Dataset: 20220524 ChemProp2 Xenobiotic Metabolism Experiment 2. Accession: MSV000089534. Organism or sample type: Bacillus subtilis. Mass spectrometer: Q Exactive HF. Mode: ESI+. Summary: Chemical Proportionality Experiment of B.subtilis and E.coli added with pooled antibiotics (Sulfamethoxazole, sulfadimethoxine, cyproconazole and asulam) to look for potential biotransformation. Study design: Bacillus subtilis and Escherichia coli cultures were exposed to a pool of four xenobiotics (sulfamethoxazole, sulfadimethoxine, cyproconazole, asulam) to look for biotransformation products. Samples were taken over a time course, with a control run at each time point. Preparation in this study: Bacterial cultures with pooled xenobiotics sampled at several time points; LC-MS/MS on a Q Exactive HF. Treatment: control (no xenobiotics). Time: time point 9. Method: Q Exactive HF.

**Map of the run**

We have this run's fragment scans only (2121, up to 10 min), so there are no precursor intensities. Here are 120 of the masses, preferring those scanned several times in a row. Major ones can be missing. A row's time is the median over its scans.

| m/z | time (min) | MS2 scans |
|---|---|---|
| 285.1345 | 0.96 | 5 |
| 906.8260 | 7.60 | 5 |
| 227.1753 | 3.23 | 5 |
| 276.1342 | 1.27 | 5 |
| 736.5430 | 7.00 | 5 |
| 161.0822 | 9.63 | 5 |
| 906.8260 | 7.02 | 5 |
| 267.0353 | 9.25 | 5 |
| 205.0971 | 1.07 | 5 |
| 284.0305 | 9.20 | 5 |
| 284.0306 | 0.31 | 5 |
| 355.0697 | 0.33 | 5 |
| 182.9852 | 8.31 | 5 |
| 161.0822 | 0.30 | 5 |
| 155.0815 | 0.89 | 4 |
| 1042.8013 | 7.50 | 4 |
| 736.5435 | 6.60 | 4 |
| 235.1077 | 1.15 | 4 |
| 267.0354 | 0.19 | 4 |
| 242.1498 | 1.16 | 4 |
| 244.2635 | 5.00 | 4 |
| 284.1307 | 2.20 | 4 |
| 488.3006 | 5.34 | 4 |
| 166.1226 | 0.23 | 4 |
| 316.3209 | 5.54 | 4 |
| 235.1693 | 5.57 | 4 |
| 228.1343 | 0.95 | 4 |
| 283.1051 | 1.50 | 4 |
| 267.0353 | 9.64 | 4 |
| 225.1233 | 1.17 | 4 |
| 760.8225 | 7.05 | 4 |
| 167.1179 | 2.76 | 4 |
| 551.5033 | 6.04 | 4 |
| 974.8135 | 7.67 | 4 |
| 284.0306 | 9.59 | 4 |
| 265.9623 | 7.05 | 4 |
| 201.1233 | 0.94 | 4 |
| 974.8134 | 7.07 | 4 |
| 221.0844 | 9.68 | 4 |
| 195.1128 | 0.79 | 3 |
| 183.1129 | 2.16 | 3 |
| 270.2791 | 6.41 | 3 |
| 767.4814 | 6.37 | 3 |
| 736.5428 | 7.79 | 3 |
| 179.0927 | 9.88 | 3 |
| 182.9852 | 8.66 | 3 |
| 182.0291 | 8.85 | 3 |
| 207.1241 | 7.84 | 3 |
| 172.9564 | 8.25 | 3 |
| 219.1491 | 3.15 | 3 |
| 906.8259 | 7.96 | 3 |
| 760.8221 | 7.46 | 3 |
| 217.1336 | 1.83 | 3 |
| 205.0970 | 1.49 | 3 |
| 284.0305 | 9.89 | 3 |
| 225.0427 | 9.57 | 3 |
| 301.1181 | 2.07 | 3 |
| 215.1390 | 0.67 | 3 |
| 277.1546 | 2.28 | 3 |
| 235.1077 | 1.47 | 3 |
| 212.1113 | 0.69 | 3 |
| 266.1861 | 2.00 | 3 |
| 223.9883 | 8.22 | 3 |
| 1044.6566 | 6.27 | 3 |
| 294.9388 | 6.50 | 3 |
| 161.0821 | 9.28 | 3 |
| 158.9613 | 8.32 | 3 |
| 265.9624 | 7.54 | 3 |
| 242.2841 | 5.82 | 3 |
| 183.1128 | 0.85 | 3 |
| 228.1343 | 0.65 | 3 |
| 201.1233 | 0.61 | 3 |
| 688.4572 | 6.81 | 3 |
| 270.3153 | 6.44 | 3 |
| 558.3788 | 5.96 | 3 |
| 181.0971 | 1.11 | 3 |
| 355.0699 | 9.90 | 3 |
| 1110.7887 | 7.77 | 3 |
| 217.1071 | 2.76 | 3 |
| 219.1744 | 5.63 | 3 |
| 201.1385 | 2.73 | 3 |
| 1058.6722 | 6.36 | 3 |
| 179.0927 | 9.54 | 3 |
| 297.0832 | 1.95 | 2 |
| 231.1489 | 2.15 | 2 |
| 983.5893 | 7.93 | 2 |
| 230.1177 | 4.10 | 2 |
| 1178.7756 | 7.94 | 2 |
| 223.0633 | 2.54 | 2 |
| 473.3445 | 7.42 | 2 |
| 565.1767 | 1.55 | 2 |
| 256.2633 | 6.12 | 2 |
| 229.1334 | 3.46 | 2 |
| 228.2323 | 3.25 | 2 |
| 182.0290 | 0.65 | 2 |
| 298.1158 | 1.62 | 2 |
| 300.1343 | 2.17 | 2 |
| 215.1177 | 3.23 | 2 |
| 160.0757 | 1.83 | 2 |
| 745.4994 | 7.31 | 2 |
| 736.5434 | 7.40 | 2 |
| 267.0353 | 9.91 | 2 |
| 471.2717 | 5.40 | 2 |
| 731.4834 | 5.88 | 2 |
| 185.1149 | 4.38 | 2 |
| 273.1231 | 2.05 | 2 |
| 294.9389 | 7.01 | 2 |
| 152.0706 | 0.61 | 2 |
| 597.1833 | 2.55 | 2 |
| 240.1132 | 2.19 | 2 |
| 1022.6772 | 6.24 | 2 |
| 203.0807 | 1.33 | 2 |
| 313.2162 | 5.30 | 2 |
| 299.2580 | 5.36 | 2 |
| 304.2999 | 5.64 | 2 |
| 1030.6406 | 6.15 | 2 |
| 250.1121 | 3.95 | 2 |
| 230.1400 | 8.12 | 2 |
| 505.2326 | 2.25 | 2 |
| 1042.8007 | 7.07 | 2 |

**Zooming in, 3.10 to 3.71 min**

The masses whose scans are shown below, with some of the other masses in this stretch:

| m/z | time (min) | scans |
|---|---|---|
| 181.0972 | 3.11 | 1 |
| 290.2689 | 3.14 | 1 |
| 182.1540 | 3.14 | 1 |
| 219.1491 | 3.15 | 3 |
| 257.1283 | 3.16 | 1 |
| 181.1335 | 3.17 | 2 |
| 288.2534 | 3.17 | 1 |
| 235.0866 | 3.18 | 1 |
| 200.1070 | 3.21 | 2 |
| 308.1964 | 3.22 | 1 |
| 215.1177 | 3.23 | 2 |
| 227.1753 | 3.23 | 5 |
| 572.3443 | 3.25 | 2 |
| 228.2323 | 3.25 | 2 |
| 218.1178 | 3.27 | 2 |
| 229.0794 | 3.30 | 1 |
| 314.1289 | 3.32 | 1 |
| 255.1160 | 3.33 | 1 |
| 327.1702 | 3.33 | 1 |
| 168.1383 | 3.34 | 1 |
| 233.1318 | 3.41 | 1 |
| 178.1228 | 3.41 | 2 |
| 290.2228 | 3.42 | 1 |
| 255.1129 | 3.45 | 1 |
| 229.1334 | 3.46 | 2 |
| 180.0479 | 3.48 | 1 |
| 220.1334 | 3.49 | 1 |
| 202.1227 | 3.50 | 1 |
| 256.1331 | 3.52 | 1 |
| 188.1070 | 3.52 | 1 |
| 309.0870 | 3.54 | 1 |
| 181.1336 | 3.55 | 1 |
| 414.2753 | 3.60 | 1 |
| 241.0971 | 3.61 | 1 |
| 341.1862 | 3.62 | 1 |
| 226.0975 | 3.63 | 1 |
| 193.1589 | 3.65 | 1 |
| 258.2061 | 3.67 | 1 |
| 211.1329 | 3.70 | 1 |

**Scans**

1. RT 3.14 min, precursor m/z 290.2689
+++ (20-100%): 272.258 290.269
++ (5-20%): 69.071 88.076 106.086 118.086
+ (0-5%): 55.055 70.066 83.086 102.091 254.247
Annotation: Likely formula C16H35NO3 ([M+H]+, ion C16H36NO3+). Confidence 0.99. Likely class: Organonitrogen compounds.
Structure candidates for C16H35NO3 [M+H]+, most likely first:
  1-[bis(2-hydroxyethyl)amino]dodecan-2-ol, CCCCCCCCCCC(O)CN(CCO)CCO (14%)
  not listed (86%)
Peak assignments:
  55.055: C4H7+
  69.071: C5H9+
  70.066: C4H8N+
  83.086: C6H11+
  88.076: C4H10NO+
  102.091: C5H12NO+ (loss of C11H24O2)
  106.086: C4H12NO2+ (loss of C12H24O)
  118.086: C5H12NO2+ (loss of C11H24O)
  272.258: C16H34NO2+ (loss of H2O)
  290.269: C16H36NO3+ (precursor)

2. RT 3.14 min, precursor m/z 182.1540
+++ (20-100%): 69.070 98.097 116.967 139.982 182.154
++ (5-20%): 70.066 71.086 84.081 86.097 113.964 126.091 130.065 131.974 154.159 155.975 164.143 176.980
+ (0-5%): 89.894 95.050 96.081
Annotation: The ion is C11H20NO+. May be an in-source fragment. Confidence 0.98.
Peak assignments:
  69.070: C5H9+ (loss of C6H11NO)
  70.066: C4H8N+ (loss of C7H12O)
  71.086: C5H11+ (loss of C6H9NO)
  84.081: C5H10N+ (loss of C6H10O)
  86.097: C5H12N+ (loss of C6H8O)
  95.050: C6H7O+ (loss of C5H13N)
  96.081: C6H10N+ (loss of C5H10O)
  98.097: C6H12N+ (loss of C5H8O)
  126.091: C7H12NO+ (loss of C4H8)
  154.159: C10H20N+ (loss of CO)
  164.143: C11H18N+ (loss of H2O)
  182.154: C11H20NO+ (precursor)

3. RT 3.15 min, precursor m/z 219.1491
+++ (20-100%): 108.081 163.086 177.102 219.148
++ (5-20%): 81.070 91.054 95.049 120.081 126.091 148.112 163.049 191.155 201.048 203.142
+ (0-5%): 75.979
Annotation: The ion is C13H19N2O+. Confidence 0.96.
Peak assignments:
  81.070: C6H9+ (loss of C7H10N2O)
  91.054: C7H7+ (loss of C6H12N2O)
  95.049: C6H7O+ (loss of C7H12N2)
  108.081: C7H10N+ (loss of C6H9NO)
  120.081: C8H10N+ (loss of C5H9NO)
  126.091: C7H12NO+ (loss of C6H7N)
  148.112: C10H14N+ (loss of C3H5NO)
  163.086: C9H11N2O+ (loss of C4H8)
  177.102: C10H13N2O+ (loss of C3H6)
  191.155: C12H19N2+ (loss of CO)
  219.148: C13H19N2O+ (precursor)

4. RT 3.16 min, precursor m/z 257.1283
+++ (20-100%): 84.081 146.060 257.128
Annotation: The ion is C15H17N2O2+. Confidence 0.99.
Peak assignments:
  84.081: C5H10N+ (loss of C10H7NO2)
  146.060: C9H8NO+ (loss of C6H9NO)
  257.128: C15H17N2O2+ (precursor)

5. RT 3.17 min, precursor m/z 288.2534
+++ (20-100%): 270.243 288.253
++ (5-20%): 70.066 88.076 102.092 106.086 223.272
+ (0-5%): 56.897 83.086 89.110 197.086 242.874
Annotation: The ion is C16H34NO3+. Confidence 1.00.
Peak assignments:
  70.066: C4H8N+
  83.086: C6H11+
  88.076: C4H10NO+
  102.092: C5H12NO+ (loss of C11H22O2)
  106.086: C4H12NO2+ (loss of C12H22O)
  270.243: C16H32NO2+ (loss of H2O)
  288.253: C16H34NO3+ (precursor)

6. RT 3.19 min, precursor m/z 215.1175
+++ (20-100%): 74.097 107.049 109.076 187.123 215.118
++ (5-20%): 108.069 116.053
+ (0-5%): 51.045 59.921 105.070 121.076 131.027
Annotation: Likely formula C13H14N2O ([M+H]+, ion C13H15N2O+). Confidence 0.93.
Structure candidates for C13H14N2O [M+H]+, most likely first:
  2-[(4-aminoanilino)methyl]phenol, Nc1ccc(NCc2ccccc2O)cc1 (21%)
  4-[(4-aminoanilino)methyl]phenol, Nc1ccc(NCc2ccc(O)cc2)cc1 (4%)
  not listed (75%)
Peak assignments:
  105.070: C8H9+ (loss of C5H6N2O)
  107.049: C7H7O+ (loss of C6H8N2)
  108.069: C6H8N2+•
  109.076: C6H9N2+ (loss of C7H6O)
  121.076: C7H9N2+ (loss of C6H6O)
  187.123: C12H15N2+ (loss of CO)
  215.118: C13H15N2O+ (precursor)

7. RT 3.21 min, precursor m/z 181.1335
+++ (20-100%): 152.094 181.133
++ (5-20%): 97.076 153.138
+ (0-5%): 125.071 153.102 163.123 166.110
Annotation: The ion is C10H17N2O+. Confidence 1.00.
Peak assignments:
  97.076: C5H9N2+ (loss of C5H8O)
  125.071: C6H9N2O+ (loss of C4H8)
  152.094: C8H12N2O+•
  153.102: C8H13N2O+ (loss of C2H4)
  153.138: C9H17N2+ (loss of CO)
  163.123: C10H15N2+ (loss of H2O)
  181.133: C10H17N2O+ (precursor)

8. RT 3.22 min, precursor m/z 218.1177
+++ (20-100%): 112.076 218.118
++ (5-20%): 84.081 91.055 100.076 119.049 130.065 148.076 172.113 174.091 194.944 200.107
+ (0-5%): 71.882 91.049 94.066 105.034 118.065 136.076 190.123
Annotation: The ion is C13H16NO2+. Confidence 1.00.
Peak assignments:
  84.081: C5H10N+ (loss of C8H6O2)
  91.055: C7H7+ (loss of C6H9NO2)
  94.066: C6H8N+ (loss of C7H8O2)
  100.076: C5H10NO+ (loss of C8H6O)
  105.034: C7H5O+ (loss of C6H11NO)
  112.076: C6H10NO+ (loss of C7H6O)
  118.065: C8H8N+ (loss of C5H8O2)
  119.049: C8H7O+ (loss of C5H9NO)
  130.065: C9H8N+ (loss of C4H8O2)
  136.076: C8H10NO+ (loss of C5H6O)
  148.076: C9H10NO+ (loss of C4H6O)
  172.113: C12H14N+ (loss of CH2O2)
  174.091: C11H12NO+ (loss of C2H4O)
  190.123: C12H16NO+ (loss of CO)
  200.107: C13H14NO+ (loss of H2O)
  218.118: C13H16NO2+ (precursor)

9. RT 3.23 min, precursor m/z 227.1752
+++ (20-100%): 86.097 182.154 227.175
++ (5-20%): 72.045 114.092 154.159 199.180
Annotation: The ion is C12H23N2O2+. Confidence 1.00. Likely class: Carboxylic acids and derivatives.
Peak assignments:
  72.045: C3H6NO+ (loss of C9H17NO)
  86.097: C5H12N+ (loss of C7H11NO2)
  114.092: C6H12NO+ (loss of C6H11NO)
  154.159: C10H20N+ (loss of C2H3NO2)
  182.154: C11H20NO+ (loss of CH3NO)
  199.180: C11H23N2O+ (loss of CO)
  227.175: C12H23N2O2+ (precursor)

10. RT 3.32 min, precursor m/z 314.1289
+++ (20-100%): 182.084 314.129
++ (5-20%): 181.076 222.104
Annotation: Likely formula C20H15N3O ([M+H]+, ion C20H16N3O+). Confidence 0.77.
Structure candidates for C20H15N3O [M+H]+, most likely first:
  3-(9H-pyrido[3,4-b]indol-1-ylmethyl)-1,3-dihydroindol-2-one, O=C1Nc2ccccc2C1Cc1nccc2c1[nH]c1ccccc12 (21%)
  not listed (79%)
Peak assignments:
  181.076: C12H9N2+ (loss of C8H7NO)
  182.084: C12H10N2+•
  314.129: C20H16N3O+ (precursor)

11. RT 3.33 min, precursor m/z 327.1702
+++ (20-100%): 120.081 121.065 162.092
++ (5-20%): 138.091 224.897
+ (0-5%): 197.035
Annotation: Likely formula C19H22N2O3 ([M+H]+, ion C19H23N2O3+). Confidence 0.94.
Structure candidates for C19H22N2O3 [M+H]+, most likely first:
  CC(=O)NC(Cc1ccccc1)C(=O)NCCc1ccc(O)cc1 (in silico) (15%)
  not listed (85%)
Peak assignments:
  120.081: C8H10N+
  121.065: C8H9O+
  138.091: C8H12NO+ (loss of C11H11NO2)
  162.092: C10H12NO+ (loss of C9H11NO2)

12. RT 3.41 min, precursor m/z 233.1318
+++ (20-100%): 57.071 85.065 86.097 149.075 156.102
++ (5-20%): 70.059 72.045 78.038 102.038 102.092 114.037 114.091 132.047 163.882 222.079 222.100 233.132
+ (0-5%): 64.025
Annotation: Likely formula C10H20N2O2S ([M+H]+, ion C10H21N2O2S+). Confidence 0.99. Likely class: Carboxylic acids and derivatives.
Structure candidates for C10H20N2O2S [M+H]+, most likely first:
  CCC(C)C(=O)NCCC(=O)NCCS (in silico) (15%)
  not listed (85%)
Peak assignments:
  57.071: C4H9+ (loss of C6H12N2O2S)
  72.045: C3H6NO+ (loss of C7H15NOS)
  78.038: C2H8NS+ (loss of C8H13NO2)
  85.065: C5H9O+ (loss of C5H12N2OS)
  86.097: C5H12N+ (loss of C5H9NO2S)
  102.038: C4H8NS+ (loss of C6H13NO2)
  102.092: C5H12NO+ (loss of C5H9NOS)
  114.037: C5H8NS+ (loss of C5H13NO2)
  114.091: C6H12NO+ (loss of C4H9NOS)
  132.047: C5H10NOS+ (loss of C5H11NO)
  149.075: C5H13N2OS+ (loss of C5H8O)
  156.102: C8H14NO2+ (loss of C2H7NS)
  233.132: C10H21N2O2S+ (precursor)

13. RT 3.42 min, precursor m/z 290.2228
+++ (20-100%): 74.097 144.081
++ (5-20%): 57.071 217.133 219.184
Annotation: Formula candidates: C17H28N3O+, score 0.72. If right, neutral C17H27N3O, [M+H]+. Under C17H28N3O+: fragment formulas: 144.081 C10H10N+, 74.097 C4H12N+, 57.071 C4H9+. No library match.

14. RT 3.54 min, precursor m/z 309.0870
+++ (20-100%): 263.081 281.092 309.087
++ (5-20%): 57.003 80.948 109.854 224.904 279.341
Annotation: Likely formula C17H12N2O4 ([M+H]+, ion C17H13N2O4+). Confidence 0.95.
Structure candidates for C17H12N2O4 [M+H]+, most likely first:
  Flazin, O=C(O)c1cc2c([nH]c3ccccc32)c(-c2ccc(CO)o2)n1 (46%)
  not listed (54%)
Peak assignments:
  263.081: C16H11N2O2+ (loss of CH2O2)
  281.092: C16H13N2O3+ (loss of CO)
  309.087: C17H13N2O4+ (precursor)

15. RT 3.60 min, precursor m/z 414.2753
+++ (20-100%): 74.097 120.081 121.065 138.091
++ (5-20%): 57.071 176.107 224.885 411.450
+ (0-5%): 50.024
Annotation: Formula candidates: C24H36N3O3+, score 0.85. If right, neutral C24H35N3O3, [M+H]+. Under C24H36N3O3+: assigned ions: 176.107 C11H14NO+, 138.091 C8H12NO+, 121.065 C8H9O+, 120.081 C8H10N+, 74.097 C4H12N+, 57.071 C4H9+. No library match.

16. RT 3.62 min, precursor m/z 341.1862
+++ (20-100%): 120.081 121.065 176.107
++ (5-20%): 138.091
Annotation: Likely formula C20H24N2O3 ([M+H]+, ion C20H25N2O3+). Confidence 0.84.
Structure candidates for C20H24N2O3 [M+H]+, most likely first:
  CCC(=O)NC(Cc1ccccc1)C(=O)NCCc1ccc(O)cc1 (in silico) (20%)
  not listed (80%)
Peak assignments:
  120.081: C8H10N+
  121.065: C8H9O+
  138.091: C8H12NO+
  176.107: C11H14NO+ (loss of C9H11NO2)

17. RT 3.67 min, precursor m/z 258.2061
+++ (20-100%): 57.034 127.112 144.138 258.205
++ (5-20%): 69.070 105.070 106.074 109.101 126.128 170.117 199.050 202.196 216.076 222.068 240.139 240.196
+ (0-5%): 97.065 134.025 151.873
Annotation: Likely formula C14H27NO3 ([M+H]+, ion C14H28NO3+). Confidence 0.96.
Peak assignments:
  57.034: C3H5O+
  69.070: C5H9+ (loss of C9H19NO3)
  97.065: C6H9O+ (loss of C8H19NO2)
  105.070: C8H9+
  109.101: C8H13+ (loss of C6H15NO3)
  126.128: C8H16N+ (loss of C6H12O3)
  127.112: C8H15O+ (loss of C6H13NO2)
  144.138: C8H18NO+ (loss of C6H10O2)
  170.117: C9H16NO2+ (loss of C5H12O)
  240.196: C14H26NO2+ (loss of H2O)
  258.205: C14H28NO3+ (precursor)

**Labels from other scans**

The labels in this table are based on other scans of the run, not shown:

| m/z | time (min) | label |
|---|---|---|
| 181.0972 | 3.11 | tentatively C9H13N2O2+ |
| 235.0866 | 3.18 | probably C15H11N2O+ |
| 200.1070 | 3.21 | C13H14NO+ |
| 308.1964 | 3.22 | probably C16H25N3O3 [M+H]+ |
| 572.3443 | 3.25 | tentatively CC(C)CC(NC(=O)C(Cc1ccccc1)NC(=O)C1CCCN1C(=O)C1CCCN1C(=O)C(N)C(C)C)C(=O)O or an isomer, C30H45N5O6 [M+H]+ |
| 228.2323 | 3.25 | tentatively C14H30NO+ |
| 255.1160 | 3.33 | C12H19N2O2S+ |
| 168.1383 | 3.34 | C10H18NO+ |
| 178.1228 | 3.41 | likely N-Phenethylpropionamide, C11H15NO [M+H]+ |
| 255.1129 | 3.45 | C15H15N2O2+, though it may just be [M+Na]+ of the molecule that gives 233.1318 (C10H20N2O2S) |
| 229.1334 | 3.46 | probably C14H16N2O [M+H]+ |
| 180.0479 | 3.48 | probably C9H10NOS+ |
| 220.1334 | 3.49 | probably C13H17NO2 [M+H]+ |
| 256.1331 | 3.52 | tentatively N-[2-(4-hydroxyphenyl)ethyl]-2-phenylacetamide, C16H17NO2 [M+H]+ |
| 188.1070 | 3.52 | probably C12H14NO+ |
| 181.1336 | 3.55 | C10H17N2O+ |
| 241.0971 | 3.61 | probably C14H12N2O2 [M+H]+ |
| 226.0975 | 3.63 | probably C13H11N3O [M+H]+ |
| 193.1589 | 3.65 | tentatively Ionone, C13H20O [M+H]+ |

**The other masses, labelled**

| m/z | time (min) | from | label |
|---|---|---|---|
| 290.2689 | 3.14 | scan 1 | probably C16H35NO3 [M+H]+ |
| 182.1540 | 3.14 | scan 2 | C11H20NO+ |
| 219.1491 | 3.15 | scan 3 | C13H19N2O+ |
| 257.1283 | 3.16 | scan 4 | C15H17N2O2+ |
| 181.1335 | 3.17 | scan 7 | C10H17N2O+ |
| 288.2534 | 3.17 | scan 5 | C16H34NO3+ |
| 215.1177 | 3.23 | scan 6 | probably C13H14N2O [M+H]+ |
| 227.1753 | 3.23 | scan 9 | C12H23N2O2+ |
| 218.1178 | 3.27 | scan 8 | C13H16NO2+ |
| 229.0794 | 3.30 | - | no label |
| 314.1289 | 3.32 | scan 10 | probably C20H15N3O [M+H]+ |
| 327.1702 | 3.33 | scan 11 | probably C19H22N2O3 [M+H]+ |
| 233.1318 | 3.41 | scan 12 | probably C10H20N2O2S [M+H]+ |
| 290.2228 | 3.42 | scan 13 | no label |
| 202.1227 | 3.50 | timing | probably [M+H-H2O]+ of the molecule that gives 220.1334 (C13H17NO2) |
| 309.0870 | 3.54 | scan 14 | probably C17H12N2O4 [M+H]+ |
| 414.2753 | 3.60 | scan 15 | no label |
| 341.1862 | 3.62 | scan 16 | probably C20H24N2O3 [M+H]+ |
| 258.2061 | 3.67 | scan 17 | probably C14H27NO3 [M+H]+ |
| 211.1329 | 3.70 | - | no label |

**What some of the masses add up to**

- At 3.49 min, 2 masses probably come from one molecule, C13H17NO2: 220.1334 [M+H]+ and 202.1227 [M+H-H2O]+.